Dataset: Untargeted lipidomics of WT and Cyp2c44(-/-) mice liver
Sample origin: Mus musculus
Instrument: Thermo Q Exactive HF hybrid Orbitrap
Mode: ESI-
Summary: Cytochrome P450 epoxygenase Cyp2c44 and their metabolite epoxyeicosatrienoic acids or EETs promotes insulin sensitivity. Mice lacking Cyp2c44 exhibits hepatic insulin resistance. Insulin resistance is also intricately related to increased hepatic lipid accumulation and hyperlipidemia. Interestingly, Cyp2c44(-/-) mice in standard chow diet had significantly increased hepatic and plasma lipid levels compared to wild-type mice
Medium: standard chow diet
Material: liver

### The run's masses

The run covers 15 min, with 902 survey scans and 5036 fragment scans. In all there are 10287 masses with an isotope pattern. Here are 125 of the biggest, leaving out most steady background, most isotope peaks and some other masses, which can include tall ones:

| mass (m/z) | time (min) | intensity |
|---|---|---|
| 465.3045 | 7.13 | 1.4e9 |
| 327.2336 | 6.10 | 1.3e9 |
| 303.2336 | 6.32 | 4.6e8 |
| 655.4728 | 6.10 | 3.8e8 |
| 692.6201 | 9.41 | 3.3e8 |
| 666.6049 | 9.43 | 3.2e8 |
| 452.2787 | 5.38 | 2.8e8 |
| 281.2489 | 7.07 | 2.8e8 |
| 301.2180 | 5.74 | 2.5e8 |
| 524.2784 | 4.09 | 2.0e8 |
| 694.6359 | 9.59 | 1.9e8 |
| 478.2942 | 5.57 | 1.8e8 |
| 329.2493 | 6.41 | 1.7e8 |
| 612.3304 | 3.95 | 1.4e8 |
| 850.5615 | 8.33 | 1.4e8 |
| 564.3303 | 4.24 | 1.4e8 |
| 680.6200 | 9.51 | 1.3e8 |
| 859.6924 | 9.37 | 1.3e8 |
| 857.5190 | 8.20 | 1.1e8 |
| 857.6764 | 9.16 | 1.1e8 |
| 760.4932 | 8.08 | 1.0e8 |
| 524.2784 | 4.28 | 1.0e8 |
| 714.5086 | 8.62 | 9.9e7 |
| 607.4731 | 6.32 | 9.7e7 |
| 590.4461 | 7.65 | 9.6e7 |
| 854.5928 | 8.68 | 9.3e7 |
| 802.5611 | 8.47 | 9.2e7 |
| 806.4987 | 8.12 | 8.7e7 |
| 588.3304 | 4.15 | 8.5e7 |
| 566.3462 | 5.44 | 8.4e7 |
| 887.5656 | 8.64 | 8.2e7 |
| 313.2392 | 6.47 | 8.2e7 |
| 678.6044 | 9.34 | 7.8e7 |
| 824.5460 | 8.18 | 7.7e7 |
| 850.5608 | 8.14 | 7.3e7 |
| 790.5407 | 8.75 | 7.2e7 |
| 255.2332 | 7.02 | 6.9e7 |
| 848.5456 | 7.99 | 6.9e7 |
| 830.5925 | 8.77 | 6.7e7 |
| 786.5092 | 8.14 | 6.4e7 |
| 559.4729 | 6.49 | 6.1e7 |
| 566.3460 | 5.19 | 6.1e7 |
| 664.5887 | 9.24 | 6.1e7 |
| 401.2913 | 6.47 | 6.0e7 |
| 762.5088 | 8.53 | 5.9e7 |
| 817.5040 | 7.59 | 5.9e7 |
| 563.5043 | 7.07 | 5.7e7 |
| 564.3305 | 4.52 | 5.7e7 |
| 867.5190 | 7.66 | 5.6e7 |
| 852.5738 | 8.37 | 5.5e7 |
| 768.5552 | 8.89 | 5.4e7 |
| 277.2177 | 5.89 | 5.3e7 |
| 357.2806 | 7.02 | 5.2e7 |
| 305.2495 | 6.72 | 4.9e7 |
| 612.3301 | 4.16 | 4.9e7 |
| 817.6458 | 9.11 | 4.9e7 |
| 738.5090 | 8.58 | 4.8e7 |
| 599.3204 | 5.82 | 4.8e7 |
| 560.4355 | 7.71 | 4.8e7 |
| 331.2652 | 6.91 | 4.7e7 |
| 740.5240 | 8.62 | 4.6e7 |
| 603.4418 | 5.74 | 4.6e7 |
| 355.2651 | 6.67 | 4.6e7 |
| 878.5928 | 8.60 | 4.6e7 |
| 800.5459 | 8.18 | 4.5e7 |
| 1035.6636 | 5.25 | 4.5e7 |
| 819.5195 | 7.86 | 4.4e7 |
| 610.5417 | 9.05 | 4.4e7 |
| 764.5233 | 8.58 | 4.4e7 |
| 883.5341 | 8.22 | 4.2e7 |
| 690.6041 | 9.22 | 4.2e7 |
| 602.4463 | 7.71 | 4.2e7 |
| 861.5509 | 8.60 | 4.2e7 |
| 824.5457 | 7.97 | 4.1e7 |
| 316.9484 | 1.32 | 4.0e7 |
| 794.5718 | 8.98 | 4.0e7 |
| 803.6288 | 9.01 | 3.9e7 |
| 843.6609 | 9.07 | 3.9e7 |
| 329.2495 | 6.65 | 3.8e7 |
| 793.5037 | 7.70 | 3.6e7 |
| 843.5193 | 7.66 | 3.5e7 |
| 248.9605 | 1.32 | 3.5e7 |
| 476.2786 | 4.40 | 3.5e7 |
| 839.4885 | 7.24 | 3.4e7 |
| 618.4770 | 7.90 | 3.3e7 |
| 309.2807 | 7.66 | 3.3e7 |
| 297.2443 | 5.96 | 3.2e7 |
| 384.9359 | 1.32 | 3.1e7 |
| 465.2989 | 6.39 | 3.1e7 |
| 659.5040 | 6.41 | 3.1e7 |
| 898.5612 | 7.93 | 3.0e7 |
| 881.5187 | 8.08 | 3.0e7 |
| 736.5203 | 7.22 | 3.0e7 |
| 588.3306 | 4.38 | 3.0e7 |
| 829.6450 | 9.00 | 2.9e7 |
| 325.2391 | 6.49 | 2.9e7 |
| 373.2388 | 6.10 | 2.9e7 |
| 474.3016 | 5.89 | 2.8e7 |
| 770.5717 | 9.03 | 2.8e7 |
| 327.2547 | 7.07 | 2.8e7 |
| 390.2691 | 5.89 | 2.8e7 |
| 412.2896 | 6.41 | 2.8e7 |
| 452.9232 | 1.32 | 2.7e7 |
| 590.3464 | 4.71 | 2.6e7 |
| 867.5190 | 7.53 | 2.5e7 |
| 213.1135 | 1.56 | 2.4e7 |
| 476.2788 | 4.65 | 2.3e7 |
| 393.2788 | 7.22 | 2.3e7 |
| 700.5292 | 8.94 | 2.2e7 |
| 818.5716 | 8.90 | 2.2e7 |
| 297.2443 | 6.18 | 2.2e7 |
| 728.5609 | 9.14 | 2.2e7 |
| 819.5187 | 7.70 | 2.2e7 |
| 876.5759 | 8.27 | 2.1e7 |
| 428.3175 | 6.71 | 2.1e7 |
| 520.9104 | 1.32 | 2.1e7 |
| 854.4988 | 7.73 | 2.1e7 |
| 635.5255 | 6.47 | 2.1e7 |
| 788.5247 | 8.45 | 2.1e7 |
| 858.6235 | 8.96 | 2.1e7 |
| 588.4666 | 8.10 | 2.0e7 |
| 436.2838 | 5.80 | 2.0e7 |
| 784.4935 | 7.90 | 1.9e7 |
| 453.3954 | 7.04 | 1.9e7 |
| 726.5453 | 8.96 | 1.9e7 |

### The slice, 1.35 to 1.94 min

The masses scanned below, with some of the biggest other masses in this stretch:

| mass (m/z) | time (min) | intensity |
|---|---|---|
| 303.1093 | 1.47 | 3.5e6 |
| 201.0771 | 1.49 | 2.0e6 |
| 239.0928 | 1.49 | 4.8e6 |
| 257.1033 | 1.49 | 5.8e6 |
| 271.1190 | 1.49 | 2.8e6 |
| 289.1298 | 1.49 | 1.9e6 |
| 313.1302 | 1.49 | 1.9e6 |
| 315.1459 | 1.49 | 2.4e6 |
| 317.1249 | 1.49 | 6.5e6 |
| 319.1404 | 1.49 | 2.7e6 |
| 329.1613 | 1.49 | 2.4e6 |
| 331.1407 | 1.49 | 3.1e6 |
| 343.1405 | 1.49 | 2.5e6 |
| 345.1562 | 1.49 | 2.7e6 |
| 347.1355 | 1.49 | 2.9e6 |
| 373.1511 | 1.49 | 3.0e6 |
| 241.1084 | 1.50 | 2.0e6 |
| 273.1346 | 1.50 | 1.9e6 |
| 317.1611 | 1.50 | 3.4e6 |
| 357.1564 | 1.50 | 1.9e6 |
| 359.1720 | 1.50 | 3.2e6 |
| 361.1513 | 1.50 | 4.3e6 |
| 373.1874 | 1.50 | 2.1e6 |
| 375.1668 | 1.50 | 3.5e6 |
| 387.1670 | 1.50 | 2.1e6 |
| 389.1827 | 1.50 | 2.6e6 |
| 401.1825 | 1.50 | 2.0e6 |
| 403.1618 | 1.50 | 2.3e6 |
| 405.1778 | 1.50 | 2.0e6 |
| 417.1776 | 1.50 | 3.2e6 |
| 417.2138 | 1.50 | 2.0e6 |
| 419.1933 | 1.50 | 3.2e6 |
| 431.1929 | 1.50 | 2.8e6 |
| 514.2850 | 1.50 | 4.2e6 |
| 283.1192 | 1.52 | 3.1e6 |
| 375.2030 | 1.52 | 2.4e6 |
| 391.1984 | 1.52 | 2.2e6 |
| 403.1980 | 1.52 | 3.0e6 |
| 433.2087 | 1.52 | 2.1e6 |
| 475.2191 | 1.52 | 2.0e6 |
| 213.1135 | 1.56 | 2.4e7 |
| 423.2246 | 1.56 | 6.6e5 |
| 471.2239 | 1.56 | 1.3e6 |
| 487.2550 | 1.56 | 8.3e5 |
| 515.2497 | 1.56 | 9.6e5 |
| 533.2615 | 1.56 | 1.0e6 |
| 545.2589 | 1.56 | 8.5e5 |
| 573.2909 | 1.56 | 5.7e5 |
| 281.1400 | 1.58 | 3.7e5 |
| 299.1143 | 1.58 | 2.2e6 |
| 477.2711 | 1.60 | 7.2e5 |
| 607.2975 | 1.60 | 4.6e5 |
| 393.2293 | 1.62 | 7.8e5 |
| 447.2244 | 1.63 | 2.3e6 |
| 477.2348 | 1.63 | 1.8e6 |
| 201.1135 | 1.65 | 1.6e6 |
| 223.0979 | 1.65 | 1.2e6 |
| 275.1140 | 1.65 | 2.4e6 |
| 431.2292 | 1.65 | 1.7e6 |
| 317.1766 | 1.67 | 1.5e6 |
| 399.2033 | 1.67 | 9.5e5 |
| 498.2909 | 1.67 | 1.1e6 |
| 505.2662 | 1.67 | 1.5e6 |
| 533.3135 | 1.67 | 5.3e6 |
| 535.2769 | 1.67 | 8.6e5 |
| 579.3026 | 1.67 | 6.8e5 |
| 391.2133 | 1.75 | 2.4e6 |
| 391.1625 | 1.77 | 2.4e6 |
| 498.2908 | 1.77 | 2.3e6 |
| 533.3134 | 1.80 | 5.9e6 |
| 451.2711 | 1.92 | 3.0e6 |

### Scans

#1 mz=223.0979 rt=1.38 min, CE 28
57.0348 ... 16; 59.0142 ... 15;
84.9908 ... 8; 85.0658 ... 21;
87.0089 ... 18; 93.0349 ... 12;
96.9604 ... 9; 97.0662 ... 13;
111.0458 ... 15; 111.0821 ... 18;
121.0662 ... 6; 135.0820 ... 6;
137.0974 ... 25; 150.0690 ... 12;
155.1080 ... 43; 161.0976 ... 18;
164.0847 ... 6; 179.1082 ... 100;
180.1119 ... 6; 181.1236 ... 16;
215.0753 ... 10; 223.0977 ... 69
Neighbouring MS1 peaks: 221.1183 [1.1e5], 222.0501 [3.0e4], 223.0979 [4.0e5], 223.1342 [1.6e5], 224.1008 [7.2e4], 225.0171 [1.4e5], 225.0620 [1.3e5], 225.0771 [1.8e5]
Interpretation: C12H15O4-; most likely C12H16O4 as [M-H]-. No structure assigned.
Peak assignments:
  m/z 57.0348 C3H5O-
  m/z 59.0142 C2H3O2-
  m/z 85.0658 C5H9O-
  m/z 87.0089 C3H3O3-
  m/z 93.0349 C6H5O-
  m/z 97.0662 C6H9O-
  m/z 111.0458 C6H7O2-
  m/z 111.0821 C7H11O-
  m/z 121.0662 C8H9O-
  m/z 135.0820 C9H11O- loss of C3H4O3
  m/z 137.0974 C9H13O- loss of C3H2O3
  m/z 150.0690 C9H10O2-•
  m/z 161.0976 C11H13O- loss of CH2O3
  m/z 179.1082 C11H15O2- loss of CO2
  m/z 223.0977 C12H15O4- (precursor)

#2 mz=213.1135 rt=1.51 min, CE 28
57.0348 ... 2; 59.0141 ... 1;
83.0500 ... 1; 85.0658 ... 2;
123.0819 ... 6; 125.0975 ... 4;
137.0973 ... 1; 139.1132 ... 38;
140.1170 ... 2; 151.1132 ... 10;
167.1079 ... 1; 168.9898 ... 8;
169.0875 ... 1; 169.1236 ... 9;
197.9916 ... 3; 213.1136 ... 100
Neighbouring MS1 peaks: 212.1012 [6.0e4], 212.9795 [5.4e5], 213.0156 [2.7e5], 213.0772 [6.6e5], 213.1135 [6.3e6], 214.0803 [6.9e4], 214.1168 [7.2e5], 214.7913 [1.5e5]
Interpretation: The ion is C11H17O4-.
Peak assignments:
  m/z 57.0348 C3H5O-
  m/z 85.0658 C5H9O-
  m/z 123.0819 C8H11O- loss of C3H6O3
  m/z 125.0975 C8H13O- loss of C3H4O3
  m/z 139.1132 C9H15O- loss of C2H2O3
  m/z 151.1132 C10H15O- loss of CH2O3
  m/z 169.1236 C10H17O2- loss of CO2
  m/z 213.1136 C11H17O4- (precursor)

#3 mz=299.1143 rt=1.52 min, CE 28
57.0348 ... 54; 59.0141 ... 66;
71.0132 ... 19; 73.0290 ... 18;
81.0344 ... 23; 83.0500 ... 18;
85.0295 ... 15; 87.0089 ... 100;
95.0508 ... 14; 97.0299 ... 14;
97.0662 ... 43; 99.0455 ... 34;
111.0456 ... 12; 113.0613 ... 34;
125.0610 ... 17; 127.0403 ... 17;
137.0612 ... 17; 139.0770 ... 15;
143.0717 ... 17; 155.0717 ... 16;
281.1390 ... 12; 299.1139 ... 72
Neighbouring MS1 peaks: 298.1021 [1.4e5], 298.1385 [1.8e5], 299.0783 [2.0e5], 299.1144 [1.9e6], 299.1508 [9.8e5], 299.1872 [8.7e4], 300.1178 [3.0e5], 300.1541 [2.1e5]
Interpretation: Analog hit: Pseudo-anisatin | CC1CC(O)C2(O)C13CC(=O)OCC2(C)C(C)(O)C(=O)C3 | [M-H]- | delta +1.9793 | +O -CH2. So [M-H]- of C14H20O7. Treat the relationship as a lead only.
Peak assignments:
  m/z 57.0348 C3H5O-
  m/z 59.0141 C2H3O2-
  m/z 71.0132 C3H3O2-
  m/z 73.0290 C3H5O2-
  m/z 81.0344 C5H5O-
  m/z 83.0500 C5H7O-
  m/z 85.0295 C4H5O2-
  m/z 87.0089 C3H3O3-
  m/z 95.0508 C6H7O-
  m/z 97.0299 C5H5O2-
  m/z 97.0662 C6H9O-
  m/z 99.0455 C5H7O2-
  m/z 111.0456 C6H7O2-
  m/z 113.0613 C6H9O2-
  m/z 125.0610 C7H9O2-
  m/z 137.0612 C8H9O2-
  m/z 139.0770 C8H11O2-
  m/z 143.0717 C7H11O3-
  m/z 299.1139 C14H19O7- (precursor)

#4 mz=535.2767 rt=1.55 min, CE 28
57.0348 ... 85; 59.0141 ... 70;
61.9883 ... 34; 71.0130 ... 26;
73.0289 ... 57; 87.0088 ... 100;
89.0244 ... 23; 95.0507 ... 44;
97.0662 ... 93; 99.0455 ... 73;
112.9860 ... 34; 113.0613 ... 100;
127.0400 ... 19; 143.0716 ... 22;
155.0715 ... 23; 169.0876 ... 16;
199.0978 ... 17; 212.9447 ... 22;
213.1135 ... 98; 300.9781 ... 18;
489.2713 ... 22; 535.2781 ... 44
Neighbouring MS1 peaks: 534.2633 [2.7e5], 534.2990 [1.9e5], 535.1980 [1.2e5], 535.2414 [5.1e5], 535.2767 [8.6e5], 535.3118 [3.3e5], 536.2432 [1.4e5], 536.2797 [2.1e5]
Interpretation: The ion is C25H43O12-.
Peak assignments:
  m/z 57.0348 C3H5O-
  m/z 59.0141 C2H3O2-
  m/z 73.0289 C3H5O2-
  m/z 87.0088 C3H3O3-
  m/z 89.0244 C3H5O3-
  m/z 95.0507 C6H7O-
  m/z 97.0662 C6H9O-
  m/z 99.0455 C5H7O2-
  m/z 113.0613 C6H9O2-
  m/z 127.0400 C6H7O3-
  m/z 143.0716 C7H11O3-
  m/z 155.0715 C8H11O3-
  m/z 169.0876 C9H13O3-
  m/z 199.0978 C10H15O4-
  m/z 213.1135 C11H17O4-
  m/z 489.2713 C24H41O10- loss of CH2O2
  m/z 535.2781 C25H43O12- (precursor)

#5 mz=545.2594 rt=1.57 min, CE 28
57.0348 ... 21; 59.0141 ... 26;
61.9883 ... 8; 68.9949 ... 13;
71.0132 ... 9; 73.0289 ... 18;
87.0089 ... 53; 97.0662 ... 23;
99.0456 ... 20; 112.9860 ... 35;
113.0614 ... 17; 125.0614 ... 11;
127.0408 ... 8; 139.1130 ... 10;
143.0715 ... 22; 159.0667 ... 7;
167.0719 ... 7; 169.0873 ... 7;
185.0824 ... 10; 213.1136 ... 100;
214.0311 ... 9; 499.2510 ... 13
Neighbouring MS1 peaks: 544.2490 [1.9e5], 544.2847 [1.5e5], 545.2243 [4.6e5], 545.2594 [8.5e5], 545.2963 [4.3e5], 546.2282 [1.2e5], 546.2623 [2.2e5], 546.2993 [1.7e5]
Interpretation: Small ions: 167.0719 C9H11O3-, 159.0667 C7H11O4-, 143.0715 C7H11O3-, 139.1130 C9H15O-, 127.0408 C6H7O3-, 125.0614 C7H9O2-, 113.0614 C6H9O2-, 99.0456 C5H7O2-, 97.0662 C6H9O-, 87.0089 C3H3O3-, 59.0141 C2H3O2-, 57.0348 C3H5O-. The spectrum may be mixed.

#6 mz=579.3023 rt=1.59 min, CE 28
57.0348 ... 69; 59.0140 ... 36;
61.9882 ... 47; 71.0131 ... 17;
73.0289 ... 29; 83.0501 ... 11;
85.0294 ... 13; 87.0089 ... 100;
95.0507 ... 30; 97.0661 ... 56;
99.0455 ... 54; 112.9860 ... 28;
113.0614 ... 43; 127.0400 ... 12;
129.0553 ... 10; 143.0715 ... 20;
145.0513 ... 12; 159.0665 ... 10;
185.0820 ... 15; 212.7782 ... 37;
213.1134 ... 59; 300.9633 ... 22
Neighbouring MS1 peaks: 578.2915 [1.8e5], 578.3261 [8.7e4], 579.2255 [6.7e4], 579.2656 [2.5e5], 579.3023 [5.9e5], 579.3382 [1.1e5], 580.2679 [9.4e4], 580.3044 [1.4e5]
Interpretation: Best ion formula, uncertain: C27H47O13-.
Peak assignments:
  m/z 57.0348 C3H5O-
  m/z 59.0140 C2H3O2-
  m/z 71.0131 C3H3O2-
  m/z 73.0289 C3H5O2-
  m/z 83.0501 C5H7O-
  m/z 85.0294 C4H5O2-
  m/z 87.0089 C3H3O3-
  m/z 95.0507 C6H7O-
  m/z 97.0661 C6H9O-
  m/z 99.0455 C5H7O2-
  m/z 113.0614 C6H9O2-
  m/z 127.0400 C6H7O3-
  m/z 129.0553 C6H9O3-
  m/z 143.0715 C7H11O3-
  m/z 145.0513 C6H9O4-
  m/z 159.0665 C7H11O4-
  m/z 185.0820 C9H13O4-
  m/z 213.1134 C11H17O4-

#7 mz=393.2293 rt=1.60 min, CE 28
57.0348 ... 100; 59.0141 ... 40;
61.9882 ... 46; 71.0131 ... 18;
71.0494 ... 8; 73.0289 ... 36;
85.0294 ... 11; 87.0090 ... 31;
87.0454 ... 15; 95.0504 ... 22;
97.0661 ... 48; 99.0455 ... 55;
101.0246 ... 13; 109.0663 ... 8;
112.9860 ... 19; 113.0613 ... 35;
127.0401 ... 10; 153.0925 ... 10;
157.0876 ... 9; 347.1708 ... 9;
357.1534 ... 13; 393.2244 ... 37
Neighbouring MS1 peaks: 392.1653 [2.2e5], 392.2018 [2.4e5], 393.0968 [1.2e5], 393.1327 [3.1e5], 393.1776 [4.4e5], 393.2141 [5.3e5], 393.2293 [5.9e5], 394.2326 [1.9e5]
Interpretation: Small ions: 157.0876 C8H13O3-, 127.0401 C6H7O3-, 113.0613 C6H9O2-, 109.0663 C7H9O-, 101.0246 C4H5O3-, 99.0455 C5H7O2-, 97.0661 C6H9O-, 95.0504 C6H7O-, 87.0454 C4H7O2-, 87.0090 C3H3O3-, 85.0294 C4H5O2-, 59.0141 C2H3O2-, 57.0348 C3H5O-. The spectrum may be mixed.

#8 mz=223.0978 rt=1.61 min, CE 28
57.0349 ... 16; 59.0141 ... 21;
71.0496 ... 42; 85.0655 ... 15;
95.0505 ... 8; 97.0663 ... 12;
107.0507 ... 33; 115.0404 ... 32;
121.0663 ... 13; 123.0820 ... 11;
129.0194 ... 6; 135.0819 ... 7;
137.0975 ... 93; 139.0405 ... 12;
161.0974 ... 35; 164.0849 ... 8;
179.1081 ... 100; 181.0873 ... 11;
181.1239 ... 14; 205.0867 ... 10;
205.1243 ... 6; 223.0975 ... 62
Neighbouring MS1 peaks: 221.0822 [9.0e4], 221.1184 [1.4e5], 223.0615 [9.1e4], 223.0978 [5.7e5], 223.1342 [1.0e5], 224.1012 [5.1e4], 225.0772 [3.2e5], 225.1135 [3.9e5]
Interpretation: C12H15O4-; most likely C12H16O4 as [M-H]-. No structure assigned.
Peak assignments:
  m/z 57.0349 C3H5O-
  m/z 59.0141 C2H3O2-
  m/z 71.0496 C4H7O-
  m/z 85.0655 C5H9O-
  m/z 95.0505 C6H7O-
  m/z 97.0663 C6H9O-
  m/z 107.0507 C7H7O-
  m/z 115.0404 C5H7O3-
  m/z 121.0663 C8H9O-
  m/z 123.0820 C8H11O-
  m/z 129.0194 C5H5O4- loss of C7H10
  m/z 135.0819 C9H11O- loss of C3H4O3
  m/z 137.0975 C9H13O- loss of C3H2O3
  m/z 139.0405 C7H7O3- loss of C5H8O
  m/z 161.0974 C11H13O- loss of CH2O3
  m/z 179.1081 C11H15O2- loss of CO2
  m/z 181.0873 C10H13O3- loss of C2H2O
  m/z 205.0867 C12H13O3- loss of H2O
  m/z 223.0975 C12H15O4- (precursor)

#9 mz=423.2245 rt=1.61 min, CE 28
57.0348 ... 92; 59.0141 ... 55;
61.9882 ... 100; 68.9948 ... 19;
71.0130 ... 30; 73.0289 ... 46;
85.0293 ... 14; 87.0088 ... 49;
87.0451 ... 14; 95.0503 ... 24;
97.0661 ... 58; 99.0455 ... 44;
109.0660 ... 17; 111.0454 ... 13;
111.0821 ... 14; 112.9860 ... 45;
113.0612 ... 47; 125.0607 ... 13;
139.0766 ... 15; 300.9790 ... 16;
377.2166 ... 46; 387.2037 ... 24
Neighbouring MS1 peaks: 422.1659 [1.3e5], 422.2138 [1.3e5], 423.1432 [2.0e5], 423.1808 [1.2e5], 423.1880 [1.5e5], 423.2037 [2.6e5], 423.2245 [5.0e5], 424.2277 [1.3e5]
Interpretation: Best ion formula, uncertain: C19H35O10-. The spectrum may be mixed.
Peak assignments:
  m/z 57.0348 C3H5O-
  m/z 59.0141 C2H3O2-
  m/z 71.0130 C3H3O2-
  m/z 73.0289 C3H5O2-
  m/z 85.0293 C4H5O2-
  m/z 87.0088 C3H3O3-
  m/z 87.0451 C4H7O2-
  m/z 95.0503 C6H7O-
  m/z 97.0661 C6H9O-
  m/z 99.0455 C5H7O2-
  m/z 109.0660 C7H9O-
  m/z 111.0454 C6H7O2-
  m/z 111.0821 C7H11O-
  m/z 113.0612 C6H9O2-
  m/z 125.0607 C7H9O2-
  m/z 139.0766 C8H11O2-
  m/z 387.2037 C19H31O8- loss of 2 H2O

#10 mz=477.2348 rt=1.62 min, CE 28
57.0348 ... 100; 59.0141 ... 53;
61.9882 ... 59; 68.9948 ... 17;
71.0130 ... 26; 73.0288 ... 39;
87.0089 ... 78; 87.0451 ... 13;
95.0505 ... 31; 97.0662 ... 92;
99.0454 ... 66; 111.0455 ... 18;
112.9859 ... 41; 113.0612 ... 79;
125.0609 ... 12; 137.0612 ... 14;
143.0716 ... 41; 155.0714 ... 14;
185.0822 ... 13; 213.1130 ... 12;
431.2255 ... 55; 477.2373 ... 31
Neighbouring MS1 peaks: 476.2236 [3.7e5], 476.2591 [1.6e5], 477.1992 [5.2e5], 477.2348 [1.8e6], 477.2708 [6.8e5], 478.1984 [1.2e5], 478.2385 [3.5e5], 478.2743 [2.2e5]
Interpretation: The ion is C22H37O11-.
Peak assignments:
  m/z 57.0348 C3H5O-
  m/z 59.0141 C2H3O2-
  m/z 71.0130 C3H3O2-
  m/z 73.0288 C3H5O2-
  m/z 87.0089 C3H3O3-
  m/z 87.0451 C4H7O2-
  m/z 95.0505 C6H7O-
  m/z 97.0662 C6H9O-
  m/z 99.0454 C5H7O2-
  m/z 111.0455 C6H7O2-
  m/z 113.0612 C6H9O2-
  m/z 125.0609 C7H9O2-
  m/z 137.0612 C8H9O2-
  m/z 143.0716 C7H11O3-
  m/z 155.0714 C8H11O3-
  m/z 185.0822 C9H13O4-
  m/z 213.1130 C11H17O4-
  m/z 477.2373 C22H37O11- (precursor)

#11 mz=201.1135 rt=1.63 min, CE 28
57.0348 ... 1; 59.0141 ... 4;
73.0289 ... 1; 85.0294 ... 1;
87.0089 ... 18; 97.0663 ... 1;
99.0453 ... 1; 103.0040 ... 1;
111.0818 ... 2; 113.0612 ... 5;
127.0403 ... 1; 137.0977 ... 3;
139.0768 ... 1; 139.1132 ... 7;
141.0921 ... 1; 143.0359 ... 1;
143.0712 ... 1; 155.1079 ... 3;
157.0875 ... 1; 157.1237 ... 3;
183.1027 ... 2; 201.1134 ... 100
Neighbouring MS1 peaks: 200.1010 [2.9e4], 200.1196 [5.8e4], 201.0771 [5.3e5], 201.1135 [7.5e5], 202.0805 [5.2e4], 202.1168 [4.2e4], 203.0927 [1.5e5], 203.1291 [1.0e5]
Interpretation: The ion is C10H17O4-.
Peak assignments:
  m/z 57.0348 C3H5O-
  m/z 59.0141 C2H3O2-
  m/z 73.0289 C3H5O2-
  m/z 87.0089 C3H3O3-
  m/z 99.0453 C5H7O2-
  m/z 103.0040 C3H3O4- loss of C7H14
  m/z 111.0818 C7H11O- loss of C3H6O3
  m/z 113.0612 C6H9O2- loss of C4H8O2
  m/z 137.0977 C9H13O- loss of CH2O2 + H2O
  m/z 139.0768 C8H11O2- loss of C2H6O2
  m/z 139.1132 C9H15O- loss of CH2O3
  m/z 141.0921 C8H13O2- loss of C2H4O2
  m/z 143.0359 C6H7O4- loss of C4H10
  m/z 155.1079 C9H15O2- loss of CH2O2
  m/z 157.0875 C8H13O3- loss of C2H4O
  m/z 157.1237 C9H17O2- loss of CO2
  m/z 183.1027 C10H15O3- loss of H2O
  m/z 201.1134 C10H17O4- (precursor)

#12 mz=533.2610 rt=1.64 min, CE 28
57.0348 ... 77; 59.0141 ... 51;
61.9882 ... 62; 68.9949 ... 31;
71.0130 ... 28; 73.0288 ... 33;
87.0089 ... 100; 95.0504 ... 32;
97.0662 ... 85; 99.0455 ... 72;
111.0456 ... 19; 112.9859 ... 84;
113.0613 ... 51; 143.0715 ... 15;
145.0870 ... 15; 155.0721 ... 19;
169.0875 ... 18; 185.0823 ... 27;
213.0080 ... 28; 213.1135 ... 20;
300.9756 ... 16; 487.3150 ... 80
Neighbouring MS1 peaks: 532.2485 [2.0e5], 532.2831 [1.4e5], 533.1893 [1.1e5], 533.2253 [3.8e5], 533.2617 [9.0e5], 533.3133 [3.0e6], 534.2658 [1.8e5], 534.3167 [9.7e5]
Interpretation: The ion is C25H41O12-. This scan alone may not settle the call. The spectrum may be mixed.
Peak assignments:
  m/z 57.0348 C3H5O-
  m/z 59.0141 C2H3O2-
  m/z 71.0130 C3H3O2-
  m/z 73.0288 C3H5O2-
  m/z 87.0089 C3H3O3-
  m/z 95.0504 C6H7O-
  m/z 97.0662 C6H9O-
  m/z 99.0455 C5H7O2-
  m/z 111.0456 C6H7O2-
  m/z 113.0613 C6H9O2-
  m/z 143.0715 C7H11O3-
  m/z 145.0870 C7H13O3-
  m/z 155.0721 C8H11O3-
  m/z 169.0875 C9H13O3-
  m/z 185.0823 C9H13O4-
  m/z 213.1135 C11H17O4-

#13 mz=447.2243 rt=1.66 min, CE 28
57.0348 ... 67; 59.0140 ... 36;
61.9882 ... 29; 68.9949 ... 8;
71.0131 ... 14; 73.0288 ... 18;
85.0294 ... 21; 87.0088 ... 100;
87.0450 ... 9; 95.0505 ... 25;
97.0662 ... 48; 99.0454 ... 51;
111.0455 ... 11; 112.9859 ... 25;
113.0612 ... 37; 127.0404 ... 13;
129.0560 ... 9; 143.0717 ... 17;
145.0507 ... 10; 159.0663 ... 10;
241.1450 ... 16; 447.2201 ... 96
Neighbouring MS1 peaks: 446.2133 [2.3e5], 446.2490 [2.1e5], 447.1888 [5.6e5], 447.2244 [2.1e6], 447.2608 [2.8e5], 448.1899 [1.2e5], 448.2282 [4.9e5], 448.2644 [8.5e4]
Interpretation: Small ions: 143.0717 C7H11O3-, 129.0560 C6H9O3-, 127.0404 C6H7O3-, 113.0612 C6H9O2-, 111.0455 C6H7O2-, 99.0454 C5H7O2-, 97.0662 C6H9O-, 95.0505 C6H7O-, 87.0450 C4H7O2-, 87.0088 C3H3O3-, 85.0294 C4H5O2-, 59.0140 C2H3O2-, 57.0348 C3H5O-.

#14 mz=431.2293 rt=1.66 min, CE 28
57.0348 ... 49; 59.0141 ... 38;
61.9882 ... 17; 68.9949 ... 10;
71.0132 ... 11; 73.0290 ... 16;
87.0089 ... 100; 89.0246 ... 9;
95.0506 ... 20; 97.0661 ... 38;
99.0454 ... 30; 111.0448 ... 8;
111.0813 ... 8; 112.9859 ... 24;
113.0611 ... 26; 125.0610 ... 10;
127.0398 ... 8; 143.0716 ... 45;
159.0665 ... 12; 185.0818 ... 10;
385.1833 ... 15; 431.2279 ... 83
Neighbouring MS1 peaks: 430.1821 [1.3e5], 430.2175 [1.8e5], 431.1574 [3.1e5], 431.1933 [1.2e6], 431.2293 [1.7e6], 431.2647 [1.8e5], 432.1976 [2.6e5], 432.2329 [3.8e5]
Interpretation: Best ion formula, uncertain: C21H35O9-.
Peak assignments:
  m/z 57.0348 C3H5O-
  m/z 59.0141 C2H3O2-
  m/z 71.0132 C3H3O2-
  m/z 73.0290 C3H5O2-
  m/z 87.0089 C3H3O3-
  m/z 89.0246 C3H5O3-
  m/z 95.0506 C6H7O-
  m/z 97.0661 C6H9O-
  m/z 99.0454 C5H7O2-
  m/z 111.0448 C6H7O2-
  m/z 111.0813 C7H11O-
  m/z 113.0611 C6H9O2-
  m/z 125.0610 C7H9O2-
  m/z 127.0398 C6H7O3-
  m/z 143.0716 C7H11O3-
  m/z 159.0665 C7H11O4-
  m/z 185.0818 C9H13O4-
  m/z 431.2279 C21H35O9- (precursor)

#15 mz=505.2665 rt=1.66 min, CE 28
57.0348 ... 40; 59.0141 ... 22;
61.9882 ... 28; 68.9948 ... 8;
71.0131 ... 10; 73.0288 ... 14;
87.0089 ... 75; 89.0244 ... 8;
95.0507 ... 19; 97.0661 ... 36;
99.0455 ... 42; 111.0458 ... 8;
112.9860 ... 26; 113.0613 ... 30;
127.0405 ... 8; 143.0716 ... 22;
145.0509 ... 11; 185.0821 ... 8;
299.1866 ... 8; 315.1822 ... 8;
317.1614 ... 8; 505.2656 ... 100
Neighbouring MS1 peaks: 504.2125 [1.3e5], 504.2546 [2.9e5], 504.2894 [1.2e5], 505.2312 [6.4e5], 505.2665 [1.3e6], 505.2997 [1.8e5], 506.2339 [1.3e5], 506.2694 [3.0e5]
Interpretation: Best ion formula, uncertain: C24H41O11-.
Peak assignments:
  m/z 57.0348 C3H5O-
  m/z 59.0141 C2H3O2-
  m/z 71.0131 C3H3O2-
  m/z 73.0288 C3H5O2-
  m/z 87.0089 C3H3O3-
  m/z 89.0244 C3H5O3-
  m/z 95.0507 C6H7O-
  m/z 97.0661 C6H9O-
  m/z 99.0455 C5H7O2-
  m/z 111.0458 C6H7O2-
  m/z 113.0613 C6H9O2-
  m/z 127.0405 C6H7O3-
  m/z 143.0716 C7H11O3-
  m/z 145.0509 C6H9O4-
  m/z 185.0821 C9H13O4-
  m/z 299.1866 C16H27O5-
  m/z 315.1822 C16H27O6-
  m/z 317.1614 C15H25O7-
  m/z 505.2656 C24H41O11- (precursor)

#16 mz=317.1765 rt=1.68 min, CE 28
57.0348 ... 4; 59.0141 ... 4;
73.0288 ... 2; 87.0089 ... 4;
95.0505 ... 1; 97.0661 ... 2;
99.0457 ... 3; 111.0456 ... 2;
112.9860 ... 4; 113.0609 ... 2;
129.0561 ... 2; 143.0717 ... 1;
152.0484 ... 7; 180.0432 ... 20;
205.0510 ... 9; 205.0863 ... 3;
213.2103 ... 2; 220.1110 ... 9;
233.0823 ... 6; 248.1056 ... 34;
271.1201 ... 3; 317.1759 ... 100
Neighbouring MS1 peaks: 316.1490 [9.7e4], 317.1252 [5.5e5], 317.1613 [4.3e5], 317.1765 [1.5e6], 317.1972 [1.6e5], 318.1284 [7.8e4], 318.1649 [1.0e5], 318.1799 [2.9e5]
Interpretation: C19H25O4-; most likely C19H26O4 as [M-H]-. No structure assigned.
Chance of each structure for C19H26O4 [M-H]-:
  Cohulupone, CC(C)=CCC1(CC=C(C)C)C(=O)C(=O)C(C(=O)C(C)C)C1=O: 0.49
  other: 0.51
Peak assignments:
  m/z 57.0348 C3H5O-
  m/z 59.0141 C2H3O2-
  m/z 73.0288 C3H5O2-
  m/z 87.0089 C3H3O3-
  m/z 95.0505 C6H7O-
  m/z 97.0661 C6H9O-
  m/z 99.0457 C5H7O2-
  m/z 111.0456 C6H7O2-
  m/z 113.0609 C6H9O2-
  m/z 129.0561 C6H9O3-
  m/z 143.0717 C7H11O3-
  m/z 152.0484 C8H8O3-•
  m/z 180.0432 C9H8O4-•
  m/z 205.0510 C11H9O4-
  m/z 220.1110 C13H16O3-•
  m/z 233.0823 C13H13O4- loss of C6H12
  m/z 248.1056 C14H16O4-•
  m/z 317.1759 C19H25O4- (precursor)

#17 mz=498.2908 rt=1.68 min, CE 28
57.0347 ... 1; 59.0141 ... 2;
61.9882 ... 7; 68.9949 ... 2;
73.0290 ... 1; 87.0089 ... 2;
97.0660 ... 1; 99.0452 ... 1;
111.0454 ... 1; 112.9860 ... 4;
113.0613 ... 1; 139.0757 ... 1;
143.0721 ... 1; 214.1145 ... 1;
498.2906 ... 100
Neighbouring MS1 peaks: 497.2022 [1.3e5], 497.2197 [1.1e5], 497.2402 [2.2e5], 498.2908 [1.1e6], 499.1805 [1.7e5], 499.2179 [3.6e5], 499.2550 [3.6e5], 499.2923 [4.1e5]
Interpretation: Small ions: 143.0721 C7H11O3-, 113.0613 C6H9O2-, 111.0454 C6H7O2-, 99.0452 C5H7O2-, 97.0660 C6H9O-, 87.0089 C3H3O3-, 73.0290 C3H5O2-, 59.0141 C2H3O2-, 57.0347 C3H5O-.

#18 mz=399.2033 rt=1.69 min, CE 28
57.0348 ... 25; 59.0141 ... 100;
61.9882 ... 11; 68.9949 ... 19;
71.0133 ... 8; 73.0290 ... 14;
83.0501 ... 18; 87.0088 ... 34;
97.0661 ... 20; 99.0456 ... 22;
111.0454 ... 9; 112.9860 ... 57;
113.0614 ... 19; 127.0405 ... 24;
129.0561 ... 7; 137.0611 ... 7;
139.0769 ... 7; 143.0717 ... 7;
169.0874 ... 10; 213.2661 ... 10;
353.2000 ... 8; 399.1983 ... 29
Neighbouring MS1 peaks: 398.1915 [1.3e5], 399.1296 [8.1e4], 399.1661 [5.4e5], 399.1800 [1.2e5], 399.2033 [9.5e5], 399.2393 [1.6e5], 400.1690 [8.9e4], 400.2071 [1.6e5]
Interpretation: The ion is C20H31O8-. This ion alone may not settle the call.
Peak assignments:
  m/z 57.0348 C3H5O-
  m/z 59.0141 C2H3O2-
  m/z 71.0133 C3H3O2-
  m/z 73.0290 C3H5O2-
  m/z 83.0501 C5H7O-
  m/z 87.0088 C3H3O3-
  m/z 97.0661 C6H9O-
  m/z 99.0456 C5H7O2-
  m/z 111.0454 C6H7O2-
  m/z 113.0614 C6H9O2-
  m/z 127.0405 C6H7O3-
  m/z 129.0561 C6H9O3-
  m/z 137.0611 C8H9O2-
  m/z 139.0769 C8H11O2-
  m/z 143.0717 C7H11O3-
  m/z 169.0874 C9H13O3-
  m/z 399.1983 C20H31O8- (precursor)

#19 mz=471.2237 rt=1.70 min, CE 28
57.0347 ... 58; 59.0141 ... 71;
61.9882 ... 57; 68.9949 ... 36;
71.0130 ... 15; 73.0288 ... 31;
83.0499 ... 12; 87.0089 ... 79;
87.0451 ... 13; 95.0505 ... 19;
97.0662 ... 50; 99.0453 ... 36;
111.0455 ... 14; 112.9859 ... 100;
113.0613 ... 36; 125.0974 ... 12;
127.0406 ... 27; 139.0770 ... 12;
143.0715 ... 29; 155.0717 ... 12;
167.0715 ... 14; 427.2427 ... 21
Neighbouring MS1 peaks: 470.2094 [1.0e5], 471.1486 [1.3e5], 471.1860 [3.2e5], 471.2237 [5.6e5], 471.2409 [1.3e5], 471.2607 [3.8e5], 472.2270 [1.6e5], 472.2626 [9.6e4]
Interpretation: Best ion formula, uncertain: C23H35O10-. This ion alone may not settle the call. The spectrum may be mixed.
Peak assignments:
  m/z 57.0347 C3H5O-
  m/z 59.0141 C2H3O2-
  m/z 71.0130 C3H3O2-
  m/z 73.0288 C3H5O2-
  m/z 83.0499 C5H7O-
  m/z 87.0089 C3H3O3-
  m/z 87.0451 C4H7O2-
  m/z 95.0505 C6H7O-
  m/z 97.0662 C6H9O-
  m/z 99.0453 C5H7O2-
  m/z 111.0455 C6H7O2-
  m/z 113.0613 C6H9O2-
  m/z 125.0974 C8H13O-
  m/z 127.0406 C6H7O3-
  m/z 139.0770 C8H11O2-
  m/z 143.0715 C7H11O3-
  m/z 155.0717 C8H11O3-
  m/z 167.0715 C9H11O3-

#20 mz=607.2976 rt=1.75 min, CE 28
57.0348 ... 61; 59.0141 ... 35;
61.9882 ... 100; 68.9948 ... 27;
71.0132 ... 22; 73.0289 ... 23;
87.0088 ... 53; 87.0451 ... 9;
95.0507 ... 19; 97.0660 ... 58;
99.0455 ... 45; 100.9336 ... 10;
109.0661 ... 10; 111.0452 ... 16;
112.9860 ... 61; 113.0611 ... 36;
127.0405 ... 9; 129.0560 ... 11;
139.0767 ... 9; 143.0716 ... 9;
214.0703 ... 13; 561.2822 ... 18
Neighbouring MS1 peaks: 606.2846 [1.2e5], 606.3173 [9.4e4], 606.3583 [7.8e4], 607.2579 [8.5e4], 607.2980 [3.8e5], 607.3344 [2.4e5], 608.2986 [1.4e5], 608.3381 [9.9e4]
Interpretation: Small ions: 143.0716 C7H11O3-, 129.0560 C6H9O3-, 127.0405 C6H7O3-, 113.0611 C6H9O2-, 111.0452 C6H7O2-, 109.0661 C7H9O-, 99.0455 C5H7O2-, 97.0660 C6H9O-, 95.0507 C6H7O-, 87.0451 C4H7O2-, 87.0088 C3H3O3-, 59.0141 C2H3O2-, 57.0348 C3H5O-. The spectrum may be mixed.

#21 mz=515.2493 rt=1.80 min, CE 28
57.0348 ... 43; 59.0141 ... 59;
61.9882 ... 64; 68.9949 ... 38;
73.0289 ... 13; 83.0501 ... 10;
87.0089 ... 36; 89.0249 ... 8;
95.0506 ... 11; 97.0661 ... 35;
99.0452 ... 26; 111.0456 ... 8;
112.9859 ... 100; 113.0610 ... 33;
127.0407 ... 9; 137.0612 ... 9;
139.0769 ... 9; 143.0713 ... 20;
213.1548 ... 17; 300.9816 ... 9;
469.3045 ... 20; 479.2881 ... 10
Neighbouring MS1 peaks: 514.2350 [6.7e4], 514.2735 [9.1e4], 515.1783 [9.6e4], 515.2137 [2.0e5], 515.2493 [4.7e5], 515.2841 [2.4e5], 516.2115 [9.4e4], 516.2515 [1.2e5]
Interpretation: Small ions: 127.0407 C6H7O3-, 113.0610 C6H9O2-, 111.0456 C6H7O2-, 99.0452 C5H7O2-, 97.0661 C6H9O-, 95.0506 C6H7O-, 89.0249 C3H5O3-, 87.0089 C3H3O3-, 83.0501 C5H7O-, 73.0289 C3H5O2-, 59.0141 C2H3O2-, 57.0348 C3H5O-. The spectrum may be mixed.

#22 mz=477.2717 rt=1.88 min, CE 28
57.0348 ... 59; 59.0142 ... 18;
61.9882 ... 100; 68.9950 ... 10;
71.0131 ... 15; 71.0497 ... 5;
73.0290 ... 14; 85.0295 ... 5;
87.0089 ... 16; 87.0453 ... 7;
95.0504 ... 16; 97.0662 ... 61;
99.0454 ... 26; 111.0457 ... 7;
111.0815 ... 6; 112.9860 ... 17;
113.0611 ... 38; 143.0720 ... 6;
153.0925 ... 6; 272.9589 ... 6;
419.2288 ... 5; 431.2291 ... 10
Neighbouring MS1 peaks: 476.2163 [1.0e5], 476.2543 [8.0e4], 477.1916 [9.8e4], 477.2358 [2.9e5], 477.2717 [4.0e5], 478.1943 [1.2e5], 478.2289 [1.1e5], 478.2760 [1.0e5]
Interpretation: Small ions: 143.0720 C7H11O3-, 113.0611 C6H9O2-, 111.0815 C7H11O-, 111.0457 C6H7O2-, 99.0454 C5H7O2-, 97.0662 C6H9O-, 95.0504 C6H7O-, 87.0453 C4H7O2-, 87.0089 C3H3O3-, 85.0295 C4H5O2-, 73.0290 C3H5O2-, 59.0142 C2H3O2-, 57.0348 C3H5O-. Candidate ion formulas, none certain: C24H37N4O6-, score 0.11. The spectrum may be mixed.

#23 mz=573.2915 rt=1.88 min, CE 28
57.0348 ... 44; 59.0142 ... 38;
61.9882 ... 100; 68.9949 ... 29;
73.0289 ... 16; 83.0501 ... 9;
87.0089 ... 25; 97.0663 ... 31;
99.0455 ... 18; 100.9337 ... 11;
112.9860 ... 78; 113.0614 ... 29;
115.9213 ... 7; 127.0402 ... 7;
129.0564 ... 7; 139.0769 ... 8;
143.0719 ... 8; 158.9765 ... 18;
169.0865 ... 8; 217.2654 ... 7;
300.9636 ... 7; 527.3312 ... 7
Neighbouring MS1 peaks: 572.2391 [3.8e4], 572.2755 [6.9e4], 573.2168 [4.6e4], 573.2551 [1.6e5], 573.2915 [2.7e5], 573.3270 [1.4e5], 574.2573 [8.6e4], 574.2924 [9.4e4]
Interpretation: Best ion formula, uncertain: C28H45O12-. This ion alone may not settle the call. Some main peaks are unassigned, so the spectrum may be mixed. The spectrum may be mixed.

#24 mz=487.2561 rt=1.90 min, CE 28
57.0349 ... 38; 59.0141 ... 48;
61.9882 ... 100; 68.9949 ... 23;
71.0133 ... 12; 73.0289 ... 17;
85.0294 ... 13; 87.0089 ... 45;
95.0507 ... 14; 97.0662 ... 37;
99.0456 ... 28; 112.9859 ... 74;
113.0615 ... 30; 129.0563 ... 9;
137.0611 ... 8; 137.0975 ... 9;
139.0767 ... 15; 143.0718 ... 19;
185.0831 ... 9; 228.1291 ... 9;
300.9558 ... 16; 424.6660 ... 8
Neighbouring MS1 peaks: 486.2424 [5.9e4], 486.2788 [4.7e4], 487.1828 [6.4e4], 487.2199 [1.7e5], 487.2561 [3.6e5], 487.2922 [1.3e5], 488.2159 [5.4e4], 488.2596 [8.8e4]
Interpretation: Small ions: 143.0718 C7H11O3-, 137.0975 C9H13O-, 129.0563 C6H9O3-, 113.0615 C6H9O2-, 99.0456 C5H7O2-, 97.0662 C6H9O-, 95.0507 C6H7O-, 87.0089 C3H3O3-, 85.0294 C4H5O2-, 71.0133 C3H3O2-, 59.0141 C2H3O2-, 57.0349 C3H5O-. The spectrum may be mixed.

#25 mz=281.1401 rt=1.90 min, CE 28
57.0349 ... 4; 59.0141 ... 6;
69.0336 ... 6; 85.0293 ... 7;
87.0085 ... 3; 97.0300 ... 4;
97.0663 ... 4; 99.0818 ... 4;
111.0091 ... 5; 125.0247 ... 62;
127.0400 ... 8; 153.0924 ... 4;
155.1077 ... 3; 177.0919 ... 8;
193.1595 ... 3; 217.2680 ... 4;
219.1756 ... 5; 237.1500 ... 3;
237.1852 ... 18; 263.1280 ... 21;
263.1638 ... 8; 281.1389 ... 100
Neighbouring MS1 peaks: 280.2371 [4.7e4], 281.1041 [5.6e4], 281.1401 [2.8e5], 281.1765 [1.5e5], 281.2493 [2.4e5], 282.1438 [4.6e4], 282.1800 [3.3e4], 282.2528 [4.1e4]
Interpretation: The ion is C15H21O5-.
Peak assignments:
  m/z 57.0349 C3H5O-
  m/z 59.0141 C2H3O2-
  m/z 85.0293 C4H5O2-
  m/z 87.0085 C3H3O3-
  m/z 97.0300 C5H5O2-
  m/z 97.0663 C6H9O-
  m/z 99.0818 C6H11O-
  m/z 111.0091 C5H3O3-
  m/z 125.0247 C6H5O3-
  m/z 127.0400 C6H7O3-
  m/z 153.0924 C9H13O2-
  m/z 155.1077 C9H15O2-
  m/z 177.0919 C11H13O2-
  m/z 193.1595 C13H21O- loss of C2O4
  m/z 237.1500 C14H21O3- loss of CO2
  m/z 281.1389 C15H21O5- (precursor)

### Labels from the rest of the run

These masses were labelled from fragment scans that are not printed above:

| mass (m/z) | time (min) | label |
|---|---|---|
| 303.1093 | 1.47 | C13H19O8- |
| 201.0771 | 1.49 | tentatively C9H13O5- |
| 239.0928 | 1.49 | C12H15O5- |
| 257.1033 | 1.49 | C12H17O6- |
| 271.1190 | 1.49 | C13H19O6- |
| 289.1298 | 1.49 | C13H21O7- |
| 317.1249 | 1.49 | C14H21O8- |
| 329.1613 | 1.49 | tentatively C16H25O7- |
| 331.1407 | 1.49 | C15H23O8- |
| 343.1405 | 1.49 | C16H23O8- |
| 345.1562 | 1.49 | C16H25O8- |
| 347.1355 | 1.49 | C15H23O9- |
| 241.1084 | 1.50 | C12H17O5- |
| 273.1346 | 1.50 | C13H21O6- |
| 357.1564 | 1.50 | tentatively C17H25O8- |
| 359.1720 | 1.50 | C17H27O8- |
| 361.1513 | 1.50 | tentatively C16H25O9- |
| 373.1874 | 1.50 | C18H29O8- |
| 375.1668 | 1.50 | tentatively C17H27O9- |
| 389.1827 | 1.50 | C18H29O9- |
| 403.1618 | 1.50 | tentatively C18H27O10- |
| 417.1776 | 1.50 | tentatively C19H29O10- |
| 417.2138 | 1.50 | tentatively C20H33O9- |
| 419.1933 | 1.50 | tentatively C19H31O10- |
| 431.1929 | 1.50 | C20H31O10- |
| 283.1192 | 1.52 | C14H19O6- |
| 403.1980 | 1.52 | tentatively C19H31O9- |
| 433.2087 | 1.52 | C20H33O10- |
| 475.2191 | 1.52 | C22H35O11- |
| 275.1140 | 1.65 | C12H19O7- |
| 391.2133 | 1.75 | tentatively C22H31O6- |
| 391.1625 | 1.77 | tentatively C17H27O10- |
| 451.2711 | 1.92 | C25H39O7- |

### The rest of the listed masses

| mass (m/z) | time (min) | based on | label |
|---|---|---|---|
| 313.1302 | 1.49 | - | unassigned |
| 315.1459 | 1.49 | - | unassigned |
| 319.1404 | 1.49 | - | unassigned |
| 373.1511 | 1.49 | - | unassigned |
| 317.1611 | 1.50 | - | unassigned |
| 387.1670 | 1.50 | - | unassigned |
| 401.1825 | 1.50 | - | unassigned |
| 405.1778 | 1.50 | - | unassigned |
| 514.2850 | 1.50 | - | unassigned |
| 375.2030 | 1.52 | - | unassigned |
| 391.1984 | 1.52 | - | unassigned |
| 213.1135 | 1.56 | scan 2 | C11H17O4- |
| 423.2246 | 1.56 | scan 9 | tentatively C19H35O10- (the spectrum may be mixed) |
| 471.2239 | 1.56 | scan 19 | tentatively C23H35O10- (the spectrum may be mixed) |
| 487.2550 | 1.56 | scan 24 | unassigned |
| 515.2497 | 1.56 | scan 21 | unassigned |
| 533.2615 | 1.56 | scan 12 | probably C25H41O12- (the spectrum may be mixed) |
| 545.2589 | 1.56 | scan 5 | unassigned |
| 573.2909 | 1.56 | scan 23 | tentatively C28H45O12- (the spectrum may be mixed) |
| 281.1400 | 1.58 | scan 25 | C15H21O5- |
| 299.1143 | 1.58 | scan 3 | probably C14H20O7 [M-H]- |
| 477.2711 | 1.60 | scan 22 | unassigned |
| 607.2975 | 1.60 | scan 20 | unassigned |
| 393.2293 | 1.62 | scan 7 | unassigned |
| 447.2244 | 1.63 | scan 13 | unassigned |
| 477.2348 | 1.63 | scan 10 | C22H37O11- |
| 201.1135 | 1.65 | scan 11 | C10H17O4- |
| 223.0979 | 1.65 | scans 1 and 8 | probably C12H16O4 [M-H]- |
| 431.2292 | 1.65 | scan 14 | tentatively C21H35O9- |
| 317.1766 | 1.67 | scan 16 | probably C19H26O4 [M-H]- |
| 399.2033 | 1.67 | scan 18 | probably C20H31O8- |
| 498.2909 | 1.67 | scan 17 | unassigned |
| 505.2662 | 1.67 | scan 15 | tentatively C24H41O11- |
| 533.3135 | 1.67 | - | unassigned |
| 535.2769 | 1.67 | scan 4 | C25H43O12- |
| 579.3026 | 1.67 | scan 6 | tentatively C27H47O13- |
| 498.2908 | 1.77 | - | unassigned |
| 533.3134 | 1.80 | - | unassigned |